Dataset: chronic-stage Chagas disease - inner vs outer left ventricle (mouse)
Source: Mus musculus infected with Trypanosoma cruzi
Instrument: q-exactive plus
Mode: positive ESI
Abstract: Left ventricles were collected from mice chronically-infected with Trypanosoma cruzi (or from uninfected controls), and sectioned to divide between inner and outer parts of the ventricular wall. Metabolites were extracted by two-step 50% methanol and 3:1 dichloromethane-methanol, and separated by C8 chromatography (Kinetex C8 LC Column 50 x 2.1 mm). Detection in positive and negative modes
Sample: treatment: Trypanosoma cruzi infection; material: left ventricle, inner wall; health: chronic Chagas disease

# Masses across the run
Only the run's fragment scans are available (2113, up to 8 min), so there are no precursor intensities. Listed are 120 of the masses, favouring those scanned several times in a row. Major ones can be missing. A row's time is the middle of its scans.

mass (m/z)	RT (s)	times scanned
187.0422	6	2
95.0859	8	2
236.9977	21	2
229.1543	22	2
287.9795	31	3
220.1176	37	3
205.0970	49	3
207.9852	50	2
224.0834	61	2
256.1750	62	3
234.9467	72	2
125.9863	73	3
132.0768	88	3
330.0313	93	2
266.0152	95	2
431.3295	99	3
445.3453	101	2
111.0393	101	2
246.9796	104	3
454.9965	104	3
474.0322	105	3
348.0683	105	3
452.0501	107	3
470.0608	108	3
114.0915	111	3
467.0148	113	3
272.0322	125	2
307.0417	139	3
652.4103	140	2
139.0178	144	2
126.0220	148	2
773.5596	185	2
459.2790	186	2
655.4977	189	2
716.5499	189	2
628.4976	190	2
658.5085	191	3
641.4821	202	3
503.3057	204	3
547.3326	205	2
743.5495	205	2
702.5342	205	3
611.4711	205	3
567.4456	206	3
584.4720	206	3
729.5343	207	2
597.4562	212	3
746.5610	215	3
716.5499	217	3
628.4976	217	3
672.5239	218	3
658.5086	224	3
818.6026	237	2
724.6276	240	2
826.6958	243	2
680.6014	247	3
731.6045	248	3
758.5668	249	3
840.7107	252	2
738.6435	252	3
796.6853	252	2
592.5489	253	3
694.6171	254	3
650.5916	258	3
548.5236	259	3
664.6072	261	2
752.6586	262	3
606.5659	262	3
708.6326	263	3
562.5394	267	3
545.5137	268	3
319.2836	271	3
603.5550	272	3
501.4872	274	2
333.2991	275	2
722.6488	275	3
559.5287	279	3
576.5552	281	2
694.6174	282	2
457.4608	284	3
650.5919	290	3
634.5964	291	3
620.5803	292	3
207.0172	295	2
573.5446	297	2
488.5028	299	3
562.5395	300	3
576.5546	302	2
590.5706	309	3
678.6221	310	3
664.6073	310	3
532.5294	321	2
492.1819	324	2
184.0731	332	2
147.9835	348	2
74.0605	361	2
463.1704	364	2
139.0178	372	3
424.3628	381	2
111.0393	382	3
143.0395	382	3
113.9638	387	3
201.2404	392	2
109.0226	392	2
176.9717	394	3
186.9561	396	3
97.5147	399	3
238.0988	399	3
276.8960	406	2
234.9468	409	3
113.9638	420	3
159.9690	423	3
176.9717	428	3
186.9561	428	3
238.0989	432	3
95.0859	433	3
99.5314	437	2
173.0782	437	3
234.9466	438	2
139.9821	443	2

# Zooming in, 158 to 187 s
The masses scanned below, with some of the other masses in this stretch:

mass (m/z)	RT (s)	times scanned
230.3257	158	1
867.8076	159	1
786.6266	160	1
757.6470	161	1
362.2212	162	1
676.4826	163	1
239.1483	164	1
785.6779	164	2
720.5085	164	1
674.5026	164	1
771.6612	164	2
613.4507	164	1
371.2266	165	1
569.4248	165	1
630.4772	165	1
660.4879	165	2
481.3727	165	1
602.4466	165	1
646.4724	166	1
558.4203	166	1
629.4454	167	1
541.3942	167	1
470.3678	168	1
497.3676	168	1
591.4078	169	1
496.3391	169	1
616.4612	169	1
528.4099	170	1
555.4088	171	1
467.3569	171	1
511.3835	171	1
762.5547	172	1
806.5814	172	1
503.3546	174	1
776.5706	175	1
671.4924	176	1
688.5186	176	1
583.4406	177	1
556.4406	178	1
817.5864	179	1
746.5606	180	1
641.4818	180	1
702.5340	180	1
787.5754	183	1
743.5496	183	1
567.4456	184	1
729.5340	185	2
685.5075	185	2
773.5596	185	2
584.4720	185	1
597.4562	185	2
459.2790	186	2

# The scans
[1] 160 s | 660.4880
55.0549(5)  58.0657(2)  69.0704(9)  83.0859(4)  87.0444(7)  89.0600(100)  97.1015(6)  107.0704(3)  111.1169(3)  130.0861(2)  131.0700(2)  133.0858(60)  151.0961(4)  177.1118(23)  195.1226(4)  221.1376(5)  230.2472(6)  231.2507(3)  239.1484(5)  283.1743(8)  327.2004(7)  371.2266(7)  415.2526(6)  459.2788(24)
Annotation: Ion C32H70NO12+, likely [M+NH4]+ of C32H66O12; structure open. Confidence 0.86. Likely class: Organooxygen compounds.
Annotated peaks:
- 55.0549 C4H7+
- 69.0704 C5H9+
- 87.0444 C4H7O2+
- 89.0600 C4H9O2+
- 97.1015 C7H13+
- 230.2472 C14H32NO+
- 239.1484 C10H23O6+
- 371.2266 C16H35O9+
- 459.2788 C20H43O11+

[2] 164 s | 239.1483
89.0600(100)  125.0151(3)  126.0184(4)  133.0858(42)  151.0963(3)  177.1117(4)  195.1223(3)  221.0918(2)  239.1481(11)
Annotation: Likely pentaethylene glycol, OCCOCCOCCOCCOCCO (C10H22O6, [M+H]+). Confidence 0.90. Likely class: Organooxygen compounds.
Annotated peaks:
- 89.0600 C4H9O2+
- 239.1481 C10H23O6+ (precursor)
Ranked candidates for C10H22O6 [M+H]+:
- pentaethylene glycol, OCCOCCOCCOCCOCCO, p=90%
- something else, p=10%

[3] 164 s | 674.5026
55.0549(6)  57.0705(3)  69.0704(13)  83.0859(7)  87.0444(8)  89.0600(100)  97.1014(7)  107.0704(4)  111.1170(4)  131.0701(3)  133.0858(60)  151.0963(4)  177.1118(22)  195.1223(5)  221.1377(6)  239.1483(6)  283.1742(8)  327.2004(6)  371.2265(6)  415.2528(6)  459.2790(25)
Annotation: Best ion formula, uncertain: C33H72NO12+. Confidence 0.62.
Annotated peaks:
- 55.0549 C4H7+
- 69.0704 C5H9+
- 83.0859 C6H11+
- 87.0444 C4H7O2+
- 89.0600 C4H9O2+
- 97.1014 C7H13+
- 151.0963 C6H15O4+
- 195.1223 C8H19O5+
- 221.1377 C10H21O5+
- 239.1483 C10H23O6+
- 415.2528 C18H39O10+
- 459.2790 C20H43O11+
Ranked candidates for C33H68O12 [M+NH4]+:
- CCCCCCCCCCCOCCOCCOCCOCCOCCOCCOCCOCCOCCOCCOCCO, p=24%
- something else, p=76%

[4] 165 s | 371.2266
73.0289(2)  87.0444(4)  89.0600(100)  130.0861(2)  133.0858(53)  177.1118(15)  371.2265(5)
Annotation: Tentatively Octaethylene glycol, OCCOCCOCCOCCOCCOCCOCCOCCO (C16H34O9, [M+H]+). Confidence 0.64. Likely class: Organooxygen compounds.
Annotated peaks:
- 87.0444 C4H7O2+
- 89.0600 C4H9O2+
- 371.2265 C16H35O9+ (precursor)
Ranked candidates for C16H34O9 [M+H]+:
- Octaethylene glycol, OCCOCCOCCOCCOCCOCCOCCOCCO, p=64%
- something else, p=36%

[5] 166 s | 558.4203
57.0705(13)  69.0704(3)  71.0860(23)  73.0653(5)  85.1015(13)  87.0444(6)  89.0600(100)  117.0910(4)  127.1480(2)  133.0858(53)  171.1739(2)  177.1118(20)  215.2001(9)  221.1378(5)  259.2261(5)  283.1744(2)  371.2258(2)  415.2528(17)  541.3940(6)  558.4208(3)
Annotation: Tentatively CCCCCCCCCOCCOCCOCCOCCOCCOCCOCCOCCOCCO (C27H56O10, [M+NH4]+). Confidence 0.53. Likely class: Organooxygen compounds.
Annotated peaks:
- 57.0705 C4H9+
- 71.0860 C5H11+
- 73.0653 C4H9O+
- 85.1015 C6H13+
- 87.0444 C4H7O2+
- 89.0600 C4H9O2+
- 117.0910 C6H13O2+
- 215.2001 C13H27O2+
- 221.1378 C10H21O5+
- 259.2261 C15H31O3+
- 415.2528 C18H39O10+
- 541.3940 C27H57O10+ (loss of NH3)
- 558.4208 C27H60NO10+ (precursor)
Ranked candidates for C27H56O10 [M+NH4]+:
- CCCCCCCCCOCCOCCOCCOCCOCCOCCOCCOCCOCCO, p=53%
- something else, p=47%

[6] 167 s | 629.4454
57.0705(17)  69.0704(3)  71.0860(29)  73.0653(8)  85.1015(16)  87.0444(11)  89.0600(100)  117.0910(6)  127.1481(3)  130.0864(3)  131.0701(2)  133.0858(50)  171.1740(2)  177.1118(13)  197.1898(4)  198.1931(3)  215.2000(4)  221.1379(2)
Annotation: Tentatively CCCCCCCCCOCCOCCOCCOCCOCCOCCOCCOCCOCCOCCOCCO or a related isomer (C31H64O12, [M+H]+). Confidence 0.52.
Annotated peaks:
- 57.0705 C4H9+
- 71.0860 C5H11+
- 73.0653 C4H9O+
- 85.1015 C6H13+
- 87.0444 C4H7O2+
- 89.0600 C4H9O2+
- 117.0910 C6H13O2+
Ranked candidates for C31H64O12 [M+H]+:
- CCCCCCCCCOCCOCCOCCOCCOCCOCCOCCOCCOCCOCCOCCO, p=38%
- something else, p=62%

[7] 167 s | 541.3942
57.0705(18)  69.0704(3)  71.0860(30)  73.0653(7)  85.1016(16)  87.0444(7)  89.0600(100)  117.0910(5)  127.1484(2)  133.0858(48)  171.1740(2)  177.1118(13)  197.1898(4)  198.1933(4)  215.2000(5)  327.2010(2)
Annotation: Comes out with scan 5, and together they fit one molecule, C27H56O10, as [M+NH4]+ there and [M+H]+ here. Tentatively CCCCCCCCCOCCOCCOCCOCCOCCOCCOCCOCCOCCO or a related isomer (C27H56O10, [M+H]+). Confidence 0.52. Likely class: Organooxygen compounds.
Annotated peaks:
- 57.0705 C4H9+
- 71.0860 C5H11+
- 73.0653 C4H9O+
- 85.1016 C6H13+
- 87.0444 C4H7O2+
- 89.0600 C4H9O2+
- 117.0910 C6H13O2+
- 197.1898 C13H25O+
- 215.2000 C13H27O2+
Ranked candidates for C27H56O10 [M+H]+:
- CCCCCCCCCOCCOCCOCCOCCOCCOCCOCCOCCOCCO, p=41%
- something else, p=59%

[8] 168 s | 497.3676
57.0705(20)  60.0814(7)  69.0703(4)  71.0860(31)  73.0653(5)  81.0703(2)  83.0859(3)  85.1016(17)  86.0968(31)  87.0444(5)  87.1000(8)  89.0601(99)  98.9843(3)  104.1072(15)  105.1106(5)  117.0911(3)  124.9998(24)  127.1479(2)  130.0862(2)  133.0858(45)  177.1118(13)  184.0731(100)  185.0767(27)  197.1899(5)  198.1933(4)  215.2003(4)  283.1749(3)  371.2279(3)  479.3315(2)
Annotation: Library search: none. No formula scored well. By mass alone: 104.1072 C5H14NO+, 89.0601 C4H9O2+, 87.0444 C4H7O2+, 86.0968 C5H12N+, 85.1016 C6H13+, 73.0653 C4H9O+, 71.0860 C5H11+, 60.0814 C3H10N+, 57.0705 C4H9+. Commonly read as 104.1072 (choline), 89.0601 (polyethylene glycol unit), though other structures fit.

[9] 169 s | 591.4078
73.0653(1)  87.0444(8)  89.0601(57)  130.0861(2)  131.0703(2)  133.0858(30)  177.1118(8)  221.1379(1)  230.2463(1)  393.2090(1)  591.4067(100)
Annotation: Best ion formula, uncertain: C29H60NaO10+. Another ion of the same compound would help confirm this. Confidence 0.63.
Annotated peaks:
- 87.0444 C4H7O2+
- 89.0601 C4H9O2+
- 591.4067 C29H60NaO10+ (precursor)

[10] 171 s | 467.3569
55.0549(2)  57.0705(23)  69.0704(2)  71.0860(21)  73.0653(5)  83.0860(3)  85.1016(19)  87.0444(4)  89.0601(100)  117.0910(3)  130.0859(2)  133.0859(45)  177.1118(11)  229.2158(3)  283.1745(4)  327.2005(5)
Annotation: Tentatively CCCCCCCCCCOCCOCCOCCOCCOCCOCCOCCO or a related isomer (C24H50O8, [M+H]+). Confidence 0.55. Likely class: Organooxygen compounds.
Annotated peaks:
- 57.0705 C4H9+
- 71.0860 C5H11+
- 73.0653 C4H9O+
- 85.1016 C6H13+
- 87.0444 C4H7O2+
- 89.0601 C4H9O2+
- 327.2005 C14H31O8+

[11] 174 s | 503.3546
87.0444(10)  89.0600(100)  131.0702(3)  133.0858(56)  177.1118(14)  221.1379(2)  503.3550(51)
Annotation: Ion C25H52NaO8+, likely [M+Na]+ of C25H52O8; structure open. Confidence 0.89. Likely class: Organooxygen compounds. Another ion of the same compound would help confirm this.
Annotated peaks:
- 87.0444 C4H7O2+
- 89.0600 C4H9O2+
- 503.3550 C25H52NaO8+ (precursor)

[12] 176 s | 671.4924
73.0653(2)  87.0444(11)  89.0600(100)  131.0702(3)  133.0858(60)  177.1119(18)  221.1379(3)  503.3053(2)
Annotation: Best ion formula, uncertain: C34H71O12+. Confidence 0.80. Likely class: Organooxygen compounds.
Annotated peaks:
- 87.0444 C4H7O2+
- 89.0600 C4H9O2+

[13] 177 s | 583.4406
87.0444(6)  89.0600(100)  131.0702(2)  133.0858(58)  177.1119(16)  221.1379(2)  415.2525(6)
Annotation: [M+H]+ of C30H62O10; probably Polidocanol, CCCCCCCCCCCCOCCOCCOCCOCCOCCOCCOCCOCCOCCO or a near isomer. Confidence 0.86. Likely class: Organooxygen compounds.
Annotated peaks:
- 87.0444 C4H7O2+
- 89.0600 C4H9O2+
Ranked candidates for C30H62O10 [M+H]+:
- Polidocanol, CCCCCCCCCCCCOCCOCCOCCOCCOCCOCCOCCOCCOCCO, p=50%
- something else, p=50%

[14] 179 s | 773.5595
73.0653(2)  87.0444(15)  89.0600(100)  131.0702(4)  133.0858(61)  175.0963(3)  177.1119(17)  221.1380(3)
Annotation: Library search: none. No formula scored well. By mass alone: 89.0600 C4H9O2+, 87.0444 C4H7O2+. Commonly read as 89.0600 (polyethylene glycol unit), though other structures fit.

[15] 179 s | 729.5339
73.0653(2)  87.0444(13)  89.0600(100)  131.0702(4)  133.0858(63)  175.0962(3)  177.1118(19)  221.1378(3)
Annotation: Best ion formula, uncertain: C37H77O13+. Confidence 0.82. Likely class: Organooxygen compounds.
Annotated peaks:
- 87.0444 C4H7O2+
- 89.0600 C4H9O2+

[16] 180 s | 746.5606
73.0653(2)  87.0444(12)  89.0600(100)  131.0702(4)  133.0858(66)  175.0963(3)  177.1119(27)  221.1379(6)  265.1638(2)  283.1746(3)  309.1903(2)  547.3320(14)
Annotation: Best ion formula, uncertain: C37H80NO13+. Confidence 0.66. Likely class: Organooxygen compounds.
Annotated peaks:
- 87.0444 C4H7O2+
- 89.0600 C4H9O2+
- 221.1379 C10H21O5+
- 547.3320 C24H51O13+
Ranked candidates for C37H76O13 [M+NH4]+:
- CCCCCCCCCCCCCOCCOCCOCCOCCOCCOCCOCCOCCOCCOCCOCCOCCO, p=16%
- CCCCCCCCCCCC(C)OCCOCCOCCOCCOCCOCCOCCOCCOCCOCCOCCOCCO (in silico), p=6%
- something else, p=78%

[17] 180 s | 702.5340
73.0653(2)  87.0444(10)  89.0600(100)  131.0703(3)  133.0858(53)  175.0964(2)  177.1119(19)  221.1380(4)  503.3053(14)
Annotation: Best ion formula, uncertain: C35H76NO12+. Confidence 0.58.
Annotated peaks:
- 87.0444 C4H7O2+
- 89.0600 C4H9O2+
- 221.1380 C10H21O5+
- 503.3053 C22H47O12+
Ranked candidates for C35H72O12 [M+NH4]+:
- CCCCCCCCCCCCCOCCOCCOCCOCCOCCOCCOCCOCCOCCOCCOCCO, p=41%
- something else, p=59%

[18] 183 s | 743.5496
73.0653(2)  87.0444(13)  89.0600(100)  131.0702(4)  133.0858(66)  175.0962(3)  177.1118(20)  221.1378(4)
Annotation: Tentatively CCCCCCCCCCCCCCOCCOCCOCCOCCOCCOCCOCCOCCOCCOCCOCCOCCO or a related isomer (C38H78O13, [M+H]+). Confidence 0.54. Likely class: Organooxygen compounds.
Annotated peaks:
- 87.0444 C4H7O2+
- 89.0600 C4H9O2+

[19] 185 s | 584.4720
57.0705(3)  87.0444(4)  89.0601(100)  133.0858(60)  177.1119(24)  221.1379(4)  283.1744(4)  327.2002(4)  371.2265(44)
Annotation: Tentatively CCCCCCCCCCCCCCOCCOCCOCCOCCOCCOCCOCCOCCO or a related isomer (C30H62O9, [M+NH4]+). Confidence 0.60. Likely class: Organooxygen compounds.
Annotated peaks:
- 87.0444 C4H7O2+
- 89.0601 C4H9O2+
- 283.1744 C12H27O7+

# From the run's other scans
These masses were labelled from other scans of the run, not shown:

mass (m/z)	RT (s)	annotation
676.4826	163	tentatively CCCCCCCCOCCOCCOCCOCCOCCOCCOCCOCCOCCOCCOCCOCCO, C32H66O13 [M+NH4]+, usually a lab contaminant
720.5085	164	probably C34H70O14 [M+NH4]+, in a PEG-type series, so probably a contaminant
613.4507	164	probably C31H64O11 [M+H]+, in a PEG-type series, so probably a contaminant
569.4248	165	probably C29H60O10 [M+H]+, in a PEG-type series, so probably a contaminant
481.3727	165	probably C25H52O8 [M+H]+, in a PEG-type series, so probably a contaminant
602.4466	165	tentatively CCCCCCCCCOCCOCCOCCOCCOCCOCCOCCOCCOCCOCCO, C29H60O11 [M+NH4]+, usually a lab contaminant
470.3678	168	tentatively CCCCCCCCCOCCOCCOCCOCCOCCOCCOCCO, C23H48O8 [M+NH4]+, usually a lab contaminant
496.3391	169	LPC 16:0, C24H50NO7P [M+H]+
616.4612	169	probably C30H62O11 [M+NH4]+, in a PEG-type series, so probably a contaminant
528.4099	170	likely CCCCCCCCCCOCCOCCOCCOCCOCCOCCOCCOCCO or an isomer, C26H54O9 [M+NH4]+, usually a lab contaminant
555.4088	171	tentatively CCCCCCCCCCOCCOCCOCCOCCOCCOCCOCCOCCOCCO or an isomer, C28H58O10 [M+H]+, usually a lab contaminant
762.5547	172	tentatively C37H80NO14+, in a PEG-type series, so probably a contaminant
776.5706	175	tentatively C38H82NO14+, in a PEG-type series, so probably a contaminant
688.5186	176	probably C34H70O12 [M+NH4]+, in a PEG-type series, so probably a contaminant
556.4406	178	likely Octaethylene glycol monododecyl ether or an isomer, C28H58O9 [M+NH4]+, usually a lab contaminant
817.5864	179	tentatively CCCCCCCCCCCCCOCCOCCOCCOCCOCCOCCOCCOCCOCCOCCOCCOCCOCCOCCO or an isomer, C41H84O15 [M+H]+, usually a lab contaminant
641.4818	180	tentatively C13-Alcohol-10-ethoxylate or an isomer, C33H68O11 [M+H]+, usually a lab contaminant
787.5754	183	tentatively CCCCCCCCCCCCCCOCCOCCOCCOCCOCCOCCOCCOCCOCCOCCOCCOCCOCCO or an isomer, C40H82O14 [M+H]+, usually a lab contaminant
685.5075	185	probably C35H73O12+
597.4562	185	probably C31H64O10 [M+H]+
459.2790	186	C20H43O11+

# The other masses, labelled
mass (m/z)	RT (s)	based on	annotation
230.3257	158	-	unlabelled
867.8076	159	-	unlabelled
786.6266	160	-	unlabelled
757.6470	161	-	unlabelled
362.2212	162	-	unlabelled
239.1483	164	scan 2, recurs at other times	likely pentaethylene glycol, C10H22O6 [M+H]+, usually a lab contaminant (perhaps background, or a peak's tail)
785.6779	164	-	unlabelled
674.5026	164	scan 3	tentatively C33H72NO12+, in a PEG-type series, so probably a contaminant
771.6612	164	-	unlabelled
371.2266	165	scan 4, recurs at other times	tentatively Octaethylene glycol, C16H34O9 [M+H]+, usually a lab contaminant (perhaps background, or a peak's tail)
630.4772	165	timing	probably [M+NH4]+ of the molecule that gives 613.4507 (C31H64O11), in a PEG-type series, so probably a contaminant
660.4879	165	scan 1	probably C32H66O12 [M+NH4]+, in a PEG-type series, so probably a contaminant
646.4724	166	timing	probably [M+NH4]+ of the molecule that gives 629.4454 (tentatively CCCCCCCCCOCCOCCOCCOCCOCCOCCOCCOCCOCCOCCOCCO or an isomer), usually a lab contaminant
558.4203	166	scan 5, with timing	probably [M+NH4]+ of the molecule that gives 541.3942 (tentatively CCCCCCCCCOCCOCCOCCOCCOCCOCCOCCOCCOCCO or an isomer), usually a lab contaminant
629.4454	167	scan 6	tentatively CCCCCCCCCOCCOCCOCCOCCOCCOCCOCCOCCOCCOCCOCCO or an isomer, C31H64O12 [M+H]+, usually a lab contaminant
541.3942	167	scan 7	tentatively CCCCCCCCCOCCOCCOCCOCCOCCOCCOCCOCCOCCO or an isomer, C27H56O10 [M+H]+, usually a lab contaminant
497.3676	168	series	likely a PEG-type polymer or detergent, in a series with steps of C2H4O
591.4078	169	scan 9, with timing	probably [M+Na]+ of the molecule that gives 569.4248 (C29H60O10), in a PEG-type series, so probably a contaminant
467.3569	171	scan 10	tentatively CCCCCCCCCCOCCOCCOCCOCCOCCOCCOCCO or an isomer, C24H50O8 [M+H]+, usually a lab contaminant
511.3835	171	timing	probably [M+H]+ of the molecule that gives 528.4099 (likely CCCCCCCCCCOCCOCCOCCOCCOCCOCCOCCOCCO or an isomer), usually a lab contaminant
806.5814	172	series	likely a PEG-type polymer or detergent, in a series with steps of C2H4O
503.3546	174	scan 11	probably C25H52O8 [M+Na]+
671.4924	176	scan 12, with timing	probably [M+H]+ of the molecule that gives 688.5186 (C34H70O12), in a PEG-type series, so probably a contaminant
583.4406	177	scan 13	likely Polidocanol or an isomer, C30H62O10 [M+H]+, usually a lab contaminant
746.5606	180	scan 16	tentatively C37H80NO13+
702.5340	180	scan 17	tentatively C35H76NO12+
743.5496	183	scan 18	tentatively CCCCCCCCCCCCCCOCCOCCOCCOCCOCCOCCOCCOCCOCCOCCOCCOCCO or an isomer, C38H78O13 [M+H]+, usually a lab contaminant
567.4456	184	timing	probably [M+H]+ of the molecule that gives 584.4720 (tentatively CCCCCCCCCCCCCCOCCOCCOCCOCCOCCOCCOCCOCCO or an isomer), usually a lab contaminant
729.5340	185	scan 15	tentatively C37H77O13+
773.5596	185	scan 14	unlabelled
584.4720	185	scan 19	tentatively CCCCCCCCCCCCCCOCCOCCOCCOCCOCCOCCOCCOCCO or an isomer, C30H62O9 [M+NH4]+, usually a lab contaminant

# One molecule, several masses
- At 164 s, 2 masses probably come from one molecule, C31H64O11, in a PEG-type series, so probably a contaminant: 613.4507 [M+H]+ and 630.4772 [M+NH4]+.
- At 165 s, 2 masses probably come from one molecule, C29H60O10, in a PEG-type series, so probably a contaminant: 569.4248 [M+H]+ and 591.4078 [M+Na]+.
- At 167 s, 2 masses probably come from one molecule, tentatively CCCCCCCCCOCCOCCOCCOCCOCCOCCOCCOCCOCCOCCOCCO or an isomer (C31H64O12), usually a lab contaminant: 629.4454 [M+H]+ and 646.4724 [M+NH4]+.
- At 167 s, 2 masses probably come from one molecule, tentatively CCCCCCCCCOCCOCCOCCOCCOCCOCCOCCOCCOCCO or an isomer (C27H56O10), usually a lab contaminant: 541.3942 [M+H]+ and 558.4203 [M+NH4]+.
- At 170 s, 2 masses probably come from one molecule, likely CCCCCCCCCCOCCOCCOCCOCCOCCOCCOCCOCCO or an isomer (C26H54O9), usually a lab contaminant: 528.4099 [M+NH4]+ and 511.3835 [M+H]+.
- At 176 s, 2 masses probably come from one molecule, C34H70O12, in a PEG-type series, so probably a contaminant: 688.5186 [M+NH4]+ and 671.4924 [M+H]+.
- At 185 s, 2 masses probably come from one molecule, tentatively CCCCCCCCCCCCCCOCCOCCOCCOCCOCCOCCOCCOCCO or an isomer (C30H62O9), usually a lab contaminant: 584.4720 [M+NH4]+ and 567.4456 [M+H]+.